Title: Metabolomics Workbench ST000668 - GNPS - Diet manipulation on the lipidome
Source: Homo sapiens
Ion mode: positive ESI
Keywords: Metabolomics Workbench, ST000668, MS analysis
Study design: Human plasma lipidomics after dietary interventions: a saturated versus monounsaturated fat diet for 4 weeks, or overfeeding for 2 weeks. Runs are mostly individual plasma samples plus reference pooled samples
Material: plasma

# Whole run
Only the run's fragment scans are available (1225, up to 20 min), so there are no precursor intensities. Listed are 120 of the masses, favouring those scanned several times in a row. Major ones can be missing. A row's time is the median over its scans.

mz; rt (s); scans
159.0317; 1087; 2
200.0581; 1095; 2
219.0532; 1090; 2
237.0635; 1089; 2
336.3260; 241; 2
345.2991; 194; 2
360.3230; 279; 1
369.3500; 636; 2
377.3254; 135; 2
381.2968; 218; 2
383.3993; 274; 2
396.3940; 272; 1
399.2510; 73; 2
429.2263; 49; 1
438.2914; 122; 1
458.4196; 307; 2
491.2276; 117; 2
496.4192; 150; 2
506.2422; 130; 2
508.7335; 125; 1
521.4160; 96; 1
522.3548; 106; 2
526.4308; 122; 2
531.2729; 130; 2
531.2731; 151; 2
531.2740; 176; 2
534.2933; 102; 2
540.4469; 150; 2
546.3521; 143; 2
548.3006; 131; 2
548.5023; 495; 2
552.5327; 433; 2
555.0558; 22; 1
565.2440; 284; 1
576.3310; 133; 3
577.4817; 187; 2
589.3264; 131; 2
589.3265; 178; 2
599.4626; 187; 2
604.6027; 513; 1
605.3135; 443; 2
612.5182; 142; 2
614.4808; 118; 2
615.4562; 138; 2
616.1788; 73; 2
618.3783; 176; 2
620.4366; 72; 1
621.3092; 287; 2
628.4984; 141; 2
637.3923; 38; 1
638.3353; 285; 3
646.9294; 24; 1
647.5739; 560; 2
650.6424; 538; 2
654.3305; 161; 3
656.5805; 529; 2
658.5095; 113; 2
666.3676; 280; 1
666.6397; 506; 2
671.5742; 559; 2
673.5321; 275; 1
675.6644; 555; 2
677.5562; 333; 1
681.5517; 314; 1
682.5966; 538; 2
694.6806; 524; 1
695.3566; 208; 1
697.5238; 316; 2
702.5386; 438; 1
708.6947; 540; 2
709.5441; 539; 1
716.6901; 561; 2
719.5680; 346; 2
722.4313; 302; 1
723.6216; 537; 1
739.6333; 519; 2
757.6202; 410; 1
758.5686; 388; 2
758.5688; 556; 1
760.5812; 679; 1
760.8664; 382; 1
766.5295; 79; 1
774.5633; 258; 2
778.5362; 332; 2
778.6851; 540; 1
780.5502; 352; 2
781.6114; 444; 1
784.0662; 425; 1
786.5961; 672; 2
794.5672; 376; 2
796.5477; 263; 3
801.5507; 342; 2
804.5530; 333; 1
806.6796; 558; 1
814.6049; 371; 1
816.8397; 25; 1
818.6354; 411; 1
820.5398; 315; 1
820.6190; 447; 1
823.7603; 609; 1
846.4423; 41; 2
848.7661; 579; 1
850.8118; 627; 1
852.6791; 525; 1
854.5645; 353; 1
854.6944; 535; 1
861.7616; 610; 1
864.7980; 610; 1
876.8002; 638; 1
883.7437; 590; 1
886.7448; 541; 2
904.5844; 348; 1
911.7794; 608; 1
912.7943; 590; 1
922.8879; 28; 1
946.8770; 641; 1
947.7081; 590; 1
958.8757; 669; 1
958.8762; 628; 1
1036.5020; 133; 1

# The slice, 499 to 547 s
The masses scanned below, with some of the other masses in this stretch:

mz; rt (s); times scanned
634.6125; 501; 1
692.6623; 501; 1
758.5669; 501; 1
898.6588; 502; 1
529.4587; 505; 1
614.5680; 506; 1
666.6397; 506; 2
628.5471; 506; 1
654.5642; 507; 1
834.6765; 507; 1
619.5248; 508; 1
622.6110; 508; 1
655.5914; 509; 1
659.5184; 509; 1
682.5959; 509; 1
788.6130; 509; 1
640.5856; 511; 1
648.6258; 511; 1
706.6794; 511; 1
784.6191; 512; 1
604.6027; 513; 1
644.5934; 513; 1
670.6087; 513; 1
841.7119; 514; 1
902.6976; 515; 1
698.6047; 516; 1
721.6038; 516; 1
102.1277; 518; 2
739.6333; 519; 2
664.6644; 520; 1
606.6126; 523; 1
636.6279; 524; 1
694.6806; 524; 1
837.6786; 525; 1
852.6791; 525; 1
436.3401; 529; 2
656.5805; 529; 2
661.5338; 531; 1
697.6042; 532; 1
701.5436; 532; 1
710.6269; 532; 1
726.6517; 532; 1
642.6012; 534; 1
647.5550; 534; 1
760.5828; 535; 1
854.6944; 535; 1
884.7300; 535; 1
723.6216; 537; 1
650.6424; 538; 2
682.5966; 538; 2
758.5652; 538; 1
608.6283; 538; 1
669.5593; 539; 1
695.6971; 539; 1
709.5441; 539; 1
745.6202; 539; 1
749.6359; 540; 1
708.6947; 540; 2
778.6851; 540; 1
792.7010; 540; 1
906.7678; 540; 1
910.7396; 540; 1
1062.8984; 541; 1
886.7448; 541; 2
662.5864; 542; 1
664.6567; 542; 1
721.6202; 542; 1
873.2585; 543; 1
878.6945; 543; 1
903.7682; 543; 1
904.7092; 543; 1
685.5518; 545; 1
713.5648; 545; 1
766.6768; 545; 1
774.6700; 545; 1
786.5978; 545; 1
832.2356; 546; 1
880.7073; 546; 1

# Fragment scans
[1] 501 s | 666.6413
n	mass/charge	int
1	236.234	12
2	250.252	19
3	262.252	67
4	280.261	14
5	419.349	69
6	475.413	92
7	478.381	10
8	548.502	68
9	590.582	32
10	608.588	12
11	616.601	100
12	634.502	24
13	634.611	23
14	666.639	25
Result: Ranked ion formulas (unconfirmed): C42H84NO4+, score 0.22. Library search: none.

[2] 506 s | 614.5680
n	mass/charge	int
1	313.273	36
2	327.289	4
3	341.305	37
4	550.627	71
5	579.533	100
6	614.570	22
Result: Fragments are those of a diacylglycerol. Mass fits DG 16:0_18:0, C37H72O5, as [M+NH4]+.
Fragment ions:
- 614.570 C37H76NO5+ (precursor)
- 579.533 C37H71O4+
- 341.305 C21H41O3+
- 327.289 C20H39O3+
- 313.273 C19H37O3+

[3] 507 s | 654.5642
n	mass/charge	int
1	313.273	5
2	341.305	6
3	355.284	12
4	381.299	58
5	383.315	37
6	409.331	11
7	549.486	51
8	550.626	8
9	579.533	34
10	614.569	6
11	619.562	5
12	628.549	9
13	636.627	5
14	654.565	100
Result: [M+NH4]+ of TG 36:1, C39H72O6 (rule-based lipid annotation).
Fragment ions:
- 654.565 C39H76NO6+ (precursor)
- 628.549 C37H74NO6+
- 579.533 C37H71O4+
- 549.486 C35H65O4+
- 409.331 C25H45O4+
- 383.315 C23H43O4+
- 381.299 C23H41O4+
- 355.284 C21H39O4+
- 341.305 C21H41O3+
- 313.273 C19H37O3+

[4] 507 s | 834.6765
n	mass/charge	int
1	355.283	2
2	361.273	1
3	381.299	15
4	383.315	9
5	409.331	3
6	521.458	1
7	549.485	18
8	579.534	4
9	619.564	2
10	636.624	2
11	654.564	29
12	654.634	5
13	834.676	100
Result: [M+Na]+ of HexCer 42:1;O2, C48H93NO8. This ion alone may not settle the call. Estimated probability 0.91.
Fragment ions:
- 834.676 C48H93NNaO8+ (precursor)
- 654.634 C45H82O2+•
- 636.624 C41H82NO3+
- 521.458 C33H61O4+

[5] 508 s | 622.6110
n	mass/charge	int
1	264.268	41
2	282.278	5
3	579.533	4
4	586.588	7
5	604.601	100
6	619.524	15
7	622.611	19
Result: ceramide; Cer 18:1;O2/22:0; C40H79NO3; [M+H]+.
Fragment ions:
- 622.611 C40H80NO3+ (precursor)
- 604.601 C40H78NO2+
- 586.588 C40H76NO+
- 282.278 C18H36NO+
- 264.268 C18H34N+

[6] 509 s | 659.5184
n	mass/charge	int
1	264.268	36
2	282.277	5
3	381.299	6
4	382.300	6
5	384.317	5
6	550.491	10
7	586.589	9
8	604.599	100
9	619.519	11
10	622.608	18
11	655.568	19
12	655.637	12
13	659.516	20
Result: Comes out with scan 3, and the two masses fit one molecule, C39H72O6, as [M+NH4]+ there and [M+Na]+ here. So this ion is probably C39H72NaO6+.

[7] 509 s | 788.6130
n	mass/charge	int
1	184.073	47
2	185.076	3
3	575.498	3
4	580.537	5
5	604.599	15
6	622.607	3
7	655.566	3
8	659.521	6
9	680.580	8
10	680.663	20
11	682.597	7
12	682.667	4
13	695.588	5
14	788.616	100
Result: Level 3: PC 36:1 | C44H86NO8P | [M+H]+.
Fragment ions:
- 788.616 C44H87NO8P+ (precursor)
- 655.566 C43H75O4+
- 604.599 C40H78NO2+
- 184.073 C5H15NO4P+

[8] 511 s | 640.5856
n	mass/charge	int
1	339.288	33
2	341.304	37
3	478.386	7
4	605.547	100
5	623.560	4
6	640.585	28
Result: [M+NH4]+ of DG 18:0_18:1, C39H74O5 (rule-based lipid annotation).
Fragment ions:
- 640.585 C39H78NO5+ (precursor)
- 623.560 C39H75O5+
- 605.547 C39H73O4+
- 341.304 C21H41O3+
- 339.288 C21H39O3+

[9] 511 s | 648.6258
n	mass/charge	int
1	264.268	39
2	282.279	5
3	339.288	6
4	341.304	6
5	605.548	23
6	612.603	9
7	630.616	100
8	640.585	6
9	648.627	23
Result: Cer 18:1;O2/24:1, C42H81NO3, [M+H]+; ceramide by its class-specific fragments.
Fragment ions:
- 648.627 C42H82NO3+ (precursor)
- 630.616 C42H80NO2+
- 612.603 C42H78NO+
- 341.304 C21H41O3+
- 339.288 C21H39O3+
- 282.279 C18H36NO+
- 264.268 C18H34N+

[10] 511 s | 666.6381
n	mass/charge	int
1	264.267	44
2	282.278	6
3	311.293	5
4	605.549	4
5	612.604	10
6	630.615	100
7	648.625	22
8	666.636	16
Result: Composition C42H84NO4+; not identified further. Estimated probability 1.00. Likely class: Sphingolipids.
Fragment ions:
- 666.636 C42H84NO4+ (precursor)
- 648.625 C42H82NO3+
- 630.615 C42H80NO2+
- 311.293 C20H39O2+
- 282.278 C18H36NO+
- 264.267 C18H34N+

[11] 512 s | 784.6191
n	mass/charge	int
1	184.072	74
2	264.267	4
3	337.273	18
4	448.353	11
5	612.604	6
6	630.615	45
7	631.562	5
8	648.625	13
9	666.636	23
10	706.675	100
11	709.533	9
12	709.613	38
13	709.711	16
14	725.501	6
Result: Ion formula probably C45H87NO7P+. Estimated probability 0.71.
Fragment ions:
- 666.636 C42H84NO4+
- 631.562 C41H75O4+
- 630.615 C42H80NO2+
- 448.353 C24H51NO4P+
- 337.273 C21H37O3+
- 264.267 C18H34N+
- 184.072 C5H15NO4P+

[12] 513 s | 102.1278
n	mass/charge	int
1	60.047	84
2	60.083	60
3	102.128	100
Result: Ion formula probably C6H16N+. Much of the strong signal is not assigned to this ion.

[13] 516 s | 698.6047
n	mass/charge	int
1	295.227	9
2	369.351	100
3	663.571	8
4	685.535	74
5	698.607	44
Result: C45H80NO4+; most likely C45H76O4 as [M+NH4]+. No structure assigned. Estimated probability 0.94. Likely class: Steroids and steroid derivatives.
Fragment ions:
- 698.607 C45H80NO4+ (precursor)
- 663.571 C45H75O3+
- 369.351 C27H45+
- 295.227 C18H31O3+

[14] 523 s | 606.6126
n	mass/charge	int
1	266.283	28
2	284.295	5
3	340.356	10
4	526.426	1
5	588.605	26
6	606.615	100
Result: Composition C40H80NO2+; not identified further. Estimated probability 1.00. Likely class: Sphingolipids.
Fragment ions:
- 606.615 C40H80NO2+ (precursor)
- 588.605 C40H78NO+
- 340.356 C22H46NO+
- 284.295 C18H38NO+
- 266.283 C18H36N+

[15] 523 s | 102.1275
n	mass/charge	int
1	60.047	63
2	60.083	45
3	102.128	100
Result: Ion formula probably C6H16N+.

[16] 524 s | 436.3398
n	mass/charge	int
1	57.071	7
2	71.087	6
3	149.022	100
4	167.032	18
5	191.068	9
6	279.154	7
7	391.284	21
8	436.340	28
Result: C26H46NO4+; most likely C26H42O4 as [M+NH4]+. No structure assigned. Estimated probability 0.87. Likely class: Benzene and substituted derivatives. This scan alone may not settle the call.
Fragment ions:
- 436.340 C26H46NO4+ (precursor)
- 391.284 C24H39O4+
- 149.022 C8H5O3+
- 57.071 C4H9+

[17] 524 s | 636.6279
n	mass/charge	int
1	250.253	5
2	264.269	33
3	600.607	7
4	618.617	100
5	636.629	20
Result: ceramide; Cer 18:1;O2/23:0; C41H81NO3; [M+H]+.
Fragment ions:
- 636.629 C41H82NO3+ (precursor)
- 618.617 C41H80NO2+
- 600.607 C41H78NO+
- 264.269 C18H34N+
- 250.253 C17H32N+

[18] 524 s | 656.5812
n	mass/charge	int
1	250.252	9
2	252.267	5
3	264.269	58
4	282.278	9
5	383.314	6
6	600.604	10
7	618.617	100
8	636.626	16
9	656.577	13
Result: Composition C39H78NO6+; not identified further. Much of the strong signal is not assigned to this ion.

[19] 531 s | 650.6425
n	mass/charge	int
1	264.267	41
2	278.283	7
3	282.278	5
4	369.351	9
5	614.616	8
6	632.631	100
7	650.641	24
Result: The fragments point to ceramide: Cer 18:1;O2/24:0, C42H83NO3, [M+H]+.
Fragment ions:
- 650.641 C42H84NO3+ (precursor)
- 632.631 C42H82NO2+
- 282.278 C18H36NO+
- 278.283 C19H36N+
- 264.267 C18H34N+

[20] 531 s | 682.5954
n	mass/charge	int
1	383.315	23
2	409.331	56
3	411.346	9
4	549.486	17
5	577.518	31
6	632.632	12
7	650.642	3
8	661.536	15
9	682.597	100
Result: Level 3: TG 38:1 | C41H76O6 | [M+NH4]+.
Fragment ions:
- 682.597 C41H80NO6+ (precursor)
- 577.518 C37H69O4+
- 549.486 C35H65O4+
- 411.346 C25H47O4+
- 409.331 C25H45O4+
- 383.315 C23H43O4+

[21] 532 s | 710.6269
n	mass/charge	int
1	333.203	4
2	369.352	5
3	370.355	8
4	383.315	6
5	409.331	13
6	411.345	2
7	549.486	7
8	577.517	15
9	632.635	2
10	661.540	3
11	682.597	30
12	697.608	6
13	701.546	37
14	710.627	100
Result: Ion formula probably C43H84NO6+. Estimated probability 0.74. Likely class: Glycerolipids.
Fragment ions:
- 710.627 C43H84NO6+ (precursor)
- 682.597 C41H80NO6+
- 632.635 C42H82NO2+
- 577.517 C37H69O4+
- 549.486 C35H65O4+
- 411.345 C25H47O4+
- 409.331 C25H45O4+
- 383.315 C23H43O4+
- 369.352 C27H45+

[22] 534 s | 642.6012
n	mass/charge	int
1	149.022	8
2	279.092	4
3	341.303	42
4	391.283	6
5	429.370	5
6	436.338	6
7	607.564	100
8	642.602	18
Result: [M+NH4]+ of DG 18:0_18:0, C39H76O5 (rule-based lipid annotation).
Fragment ions:
- 642.602 C39H80NO5+ (precursor)
- 607.564 C39H75O4+
- 341.303 C21H41O3+

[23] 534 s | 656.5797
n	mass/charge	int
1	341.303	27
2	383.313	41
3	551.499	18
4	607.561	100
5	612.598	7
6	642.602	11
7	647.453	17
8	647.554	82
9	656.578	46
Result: Lipid: TG 36:0 (C39H74O6, [M+NH4]+).
Fragment ions:
- 656.578 C39H78NO6+ (precursor)
- 383.313 C23H43O4+
- 341.303 C21H41O3+

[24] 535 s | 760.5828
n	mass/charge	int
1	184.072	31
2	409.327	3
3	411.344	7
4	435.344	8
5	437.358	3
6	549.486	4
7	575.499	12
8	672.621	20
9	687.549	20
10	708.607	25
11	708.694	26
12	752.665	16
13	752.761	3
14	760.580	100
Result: [M+H]+ of PC 34:1, C42H82NO8P (rule-based lipid annotation).
Fragment ions:
- 760.580 C42H83NO8P+ (precursor)
- 549.486 C35H65O4+
- 435.344 C27H47O4+
- 411.344 C25H47O4+
- 184.072 C5H15NO4P+

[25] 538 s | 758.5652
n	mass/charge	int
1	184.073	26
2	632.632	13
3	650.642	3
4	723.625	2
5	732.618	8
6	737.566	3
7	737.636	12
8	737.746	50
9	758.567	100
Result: phosphatidylcholine; PC 34:2; C42H80NO8P; [M+H]+. Only the total of carbons and double bonds is known.
Fragment ions:
- 758.567 C42H81NO8P+ (precursor)
- 184.073 C5H15NO4P+

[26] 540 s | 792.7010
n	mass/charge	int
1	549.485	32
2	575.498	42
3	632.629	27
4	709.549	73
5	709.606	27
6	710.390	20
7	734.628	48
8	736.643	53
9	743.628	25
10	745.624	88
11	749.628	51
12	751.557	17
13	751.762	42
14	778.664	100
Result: Ion formula probably C49H94NO6+. Much of the strong signal is not assigned to this ion.

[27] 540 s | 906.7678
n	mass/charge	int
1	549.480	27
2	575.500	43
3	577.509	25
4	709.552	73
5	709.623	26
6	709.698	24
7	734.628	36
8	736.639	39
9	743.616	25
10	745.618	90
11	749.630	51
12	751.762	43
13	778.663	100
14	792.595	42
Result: Ion formula probably C55H104NO8+. This scan alone may not settle the call. Estimated probability 0.79.
Fragment ions:
- 778.663 C48H90O7+•
- 749.630 C46H85O7+
- 745.618 C46H83NO6+•
- 734.628 C45H84NO6+
- 709.552 C41H75NO8+•
- 577.509 C36H67NO4+•
- 575.500 C37H67O4+

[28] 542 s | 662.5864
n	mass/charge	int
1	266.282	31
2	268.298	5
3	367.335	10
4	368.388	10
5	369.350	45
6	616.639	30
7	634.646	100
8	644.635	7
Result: Ion formula probably C45H76NO2+. Much of the strong signal is not assigned to this ion.

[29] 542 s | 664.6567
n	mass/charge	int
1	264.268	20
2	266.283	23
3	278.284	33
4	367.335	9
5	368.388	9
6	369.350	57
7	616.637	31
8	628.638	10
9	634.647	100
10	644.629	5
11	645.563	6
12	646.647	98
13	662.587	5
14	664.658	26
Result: Composition C43H86NO3+; not identified further. Estimated probability 1.00. Likely class: Sphingolipids.
Fragment ions:
- 664.658 C43H86NO3+ (precursor)
- 646.647 C43H84NO2+
- 634.647 C42H84NO2+
- 628.638 C43H82NO+
- 616.637 C42H82NO+
- 368.388 C24H50NO+
- 278.284 C19H36N+
- 266.283 C18H36N+
- 264.268 C18H34N+

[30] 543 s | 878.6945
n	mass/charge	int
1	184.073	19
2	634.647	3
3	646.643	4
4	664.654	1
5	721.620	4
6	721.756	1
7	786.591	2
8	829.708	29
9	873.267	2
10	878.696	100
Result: Level 3: PC O-44:5 | C52H96NO7P | [M+H]+.
Fragment ions:
- 878.696 C52H97NO7P+ (precursor)
- 634.647 C42H84NO2+
- 184.073 C5H15NO4P+

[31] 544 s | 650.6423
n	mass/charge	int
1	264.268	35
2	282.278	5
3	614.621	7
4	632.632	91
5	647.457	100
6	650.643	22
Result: Fragments are those of a ceramide. Mass fits Cer 18:1;O2/24:0, C42H83NO3, as [M+H]+.
Fragment ions:
- 650.643 C42H84NO3+ (precursor)
- 632.632 C42H82NO2+
- 614.621 C42H80NO+
- 282.278 C18H36NO+
- 264.268 C18H34N+

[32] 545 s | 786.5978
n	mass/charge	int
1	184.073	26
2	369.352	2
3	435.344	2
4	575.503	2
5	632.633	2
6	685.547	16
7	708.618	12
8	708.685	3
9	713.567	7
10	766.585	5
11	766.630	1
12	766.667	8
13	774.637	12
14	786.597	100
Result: [M+H]+ of PC 36:2, C44H84NO8P (rule-based lipid annotation).
Fragment ions:
- 786.597 C44H85NO8P+ (precursor)
- 632.633 C42H82NO2+
- 575.503 C37H67O4+
- 435.344 C27H47O4+
- 369.352 C27H45+
- 184.073 C5H15NO4P+

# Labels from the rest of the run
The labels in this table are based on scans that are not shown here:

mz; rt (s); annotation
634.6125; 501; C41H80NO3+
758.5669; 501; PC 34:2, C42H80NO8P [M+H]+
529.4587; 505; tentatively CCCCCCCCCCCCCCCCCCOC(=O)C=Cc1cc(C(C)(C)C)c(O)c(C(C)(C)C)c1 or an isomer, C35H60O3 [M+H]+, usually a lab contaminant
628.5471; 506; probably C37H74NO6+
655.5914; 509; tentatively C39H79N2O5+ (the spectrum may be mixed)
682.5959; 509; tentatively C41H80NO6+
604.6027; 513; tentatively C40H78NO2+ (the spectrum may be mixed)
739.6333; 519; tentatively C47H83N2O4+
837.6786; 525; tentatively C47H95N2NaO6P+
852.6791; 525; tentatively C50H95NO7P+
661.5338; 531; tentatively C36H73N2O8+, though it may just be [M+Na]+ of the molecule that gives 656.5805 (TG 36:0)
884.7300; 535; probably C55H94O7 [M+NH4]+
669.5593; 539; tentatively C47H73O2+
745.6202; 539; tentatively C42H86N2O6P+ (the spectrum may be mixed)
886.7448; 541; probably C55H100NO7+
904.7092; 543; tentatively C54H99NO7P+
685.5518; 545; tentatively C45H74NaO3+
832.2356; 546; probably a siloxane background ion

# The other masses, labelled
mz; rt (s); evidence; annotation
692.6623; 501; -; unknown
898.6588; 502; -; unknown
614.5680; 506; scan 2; DG 16:0_18:0, C37H72O5 [M+NH4]+
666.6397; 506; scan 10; C42H84NO4+
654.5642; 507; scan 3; TG 36:1, C39H72O6 [M+NH4]+
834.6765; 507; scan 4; likely HexCer 42:1;O2, C48H93NO8 [M+Na]+
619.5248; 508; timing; probably [M+Na]+ of the molecule that gives 614.5680 (DG 16:0_18:0)
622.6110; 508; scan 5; Cer 18:1;O2/22:0, C40H79NO3 [M+H]+
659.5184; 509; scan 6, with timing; probably [M+Na]+ of the molecule that gives 654.5642 (TG 36:1)
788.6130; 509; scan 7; PC 36:1, C44H86NO8P [M+H]+
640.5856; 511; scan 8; DG 18:0_18:1, C39H74O5 [M+NH4]+
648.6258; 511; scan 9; Cer 18:1;O2/24:1, C42H81NO3 [M+H]+
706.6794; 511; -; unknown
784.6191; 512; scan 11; tentatively C45H87NO7P+
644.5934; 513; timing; probably [M+Na]+ of the molecule that gives 622.6110 (Cer 18:1;O2/22:0)
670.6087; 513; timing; probably [M+Na]+ of the molecule that gives 648.6258 (Cer 18:1;O2/24:1)
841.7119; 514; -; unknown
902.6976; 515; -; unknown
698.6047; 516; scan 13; probably C45H76O4 [M+NH4]+
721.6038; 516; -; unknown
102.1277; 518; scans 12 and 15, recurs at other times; tentatively C6H16N+ (the spectrum may be mixed) (perhaps background, or a peak's tail)
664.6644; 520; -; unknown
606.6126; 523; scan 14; C40H80NO2+
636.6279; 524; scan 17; Cer 18:1;O2/23:0, C41H81NO3 [M+H]+
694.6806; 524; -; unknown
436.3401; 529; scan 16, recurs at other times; probably C26H42O4 [M+NH4]+ (perhaps background, or a peak's tail)
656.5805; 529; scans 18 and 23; TG 36:0, C39H74O6 [M+NH4]+
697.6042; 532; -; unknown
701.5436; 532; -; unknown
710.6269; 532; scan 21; tentatively C43H84NO6+
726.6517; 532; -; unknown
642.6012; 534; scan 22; DG 18:0_18:0, C39H76O5 [M+NH4]+
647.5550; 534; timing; probably [M+Na]+ of the molecule that gives 642.6012 (DG 18:0_18:0)
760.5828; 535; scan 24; PC 34:1, C42H82NO8P [M+H]+
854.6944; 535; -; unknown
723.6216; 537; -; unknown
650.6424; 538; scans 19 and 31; Cer 18:1;O2/24:0, C42H83NO3 [M+H]+
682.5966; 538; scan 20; TG 38:1, C41H76O6 [M+NH4]+
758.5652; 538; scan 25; PC 34:2, C42H80NO8P [M+H]+
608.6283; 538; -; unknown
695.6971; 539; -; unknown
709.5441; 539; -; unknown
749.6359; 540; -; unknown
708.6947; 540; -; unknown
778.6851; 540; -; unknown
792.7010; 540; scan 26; tentatively C49H94NO6+ (the spectrum may be mixed)
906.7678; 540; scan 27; tentatively C55H104NO8+
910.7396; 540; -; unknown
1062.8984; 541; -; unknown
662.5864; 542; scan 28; tentatively C45H76NO2+ (the spectrum may be mixed)
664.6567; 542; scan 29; C43H86NO3+
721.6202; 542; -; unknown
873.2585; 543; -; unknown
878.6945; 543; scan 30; PC O-44:5, C52H96NO7P [M+H]+
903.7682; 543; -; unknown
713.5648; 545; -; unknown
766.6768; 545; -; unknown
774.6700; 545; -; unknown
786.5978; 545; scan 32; PC 36:2, C44H84NO8P [M+H]+
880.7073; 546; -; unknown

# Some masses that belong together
- At 506 s, 2 masses probably come from one molecule, DG 16:0_18:0 (C37H72O5): 614.5680 [M+NH4]+ and 619.5248 [M+Na]+.
- At 507 s, 2 masses probably come from one molecule, TG 36:1 (C39H72O6): 654.5642 [M+NH4]+ and 659.5184 [M+Na]+.
- At 508 s, 2 masses probably come from one molecule, Cer 18:1;O2/22:0 (C40H79NO3): 622.6110 [M+H]+ and 644.5934 [M+Na]+.
- At 511 s, 2 masses probably come from one molecule, Cer 18:1;O2/24:1 (C42H81NO3): 648.6258 [M+H]+ and 670.6087 [M+Na]+.
- At 534 s, 2 masses probably come from one molecule, DG 18:0_18:0 (C39H76O5): 642.6012 [M+NH4]+ and 647.5550 [M+Na]+.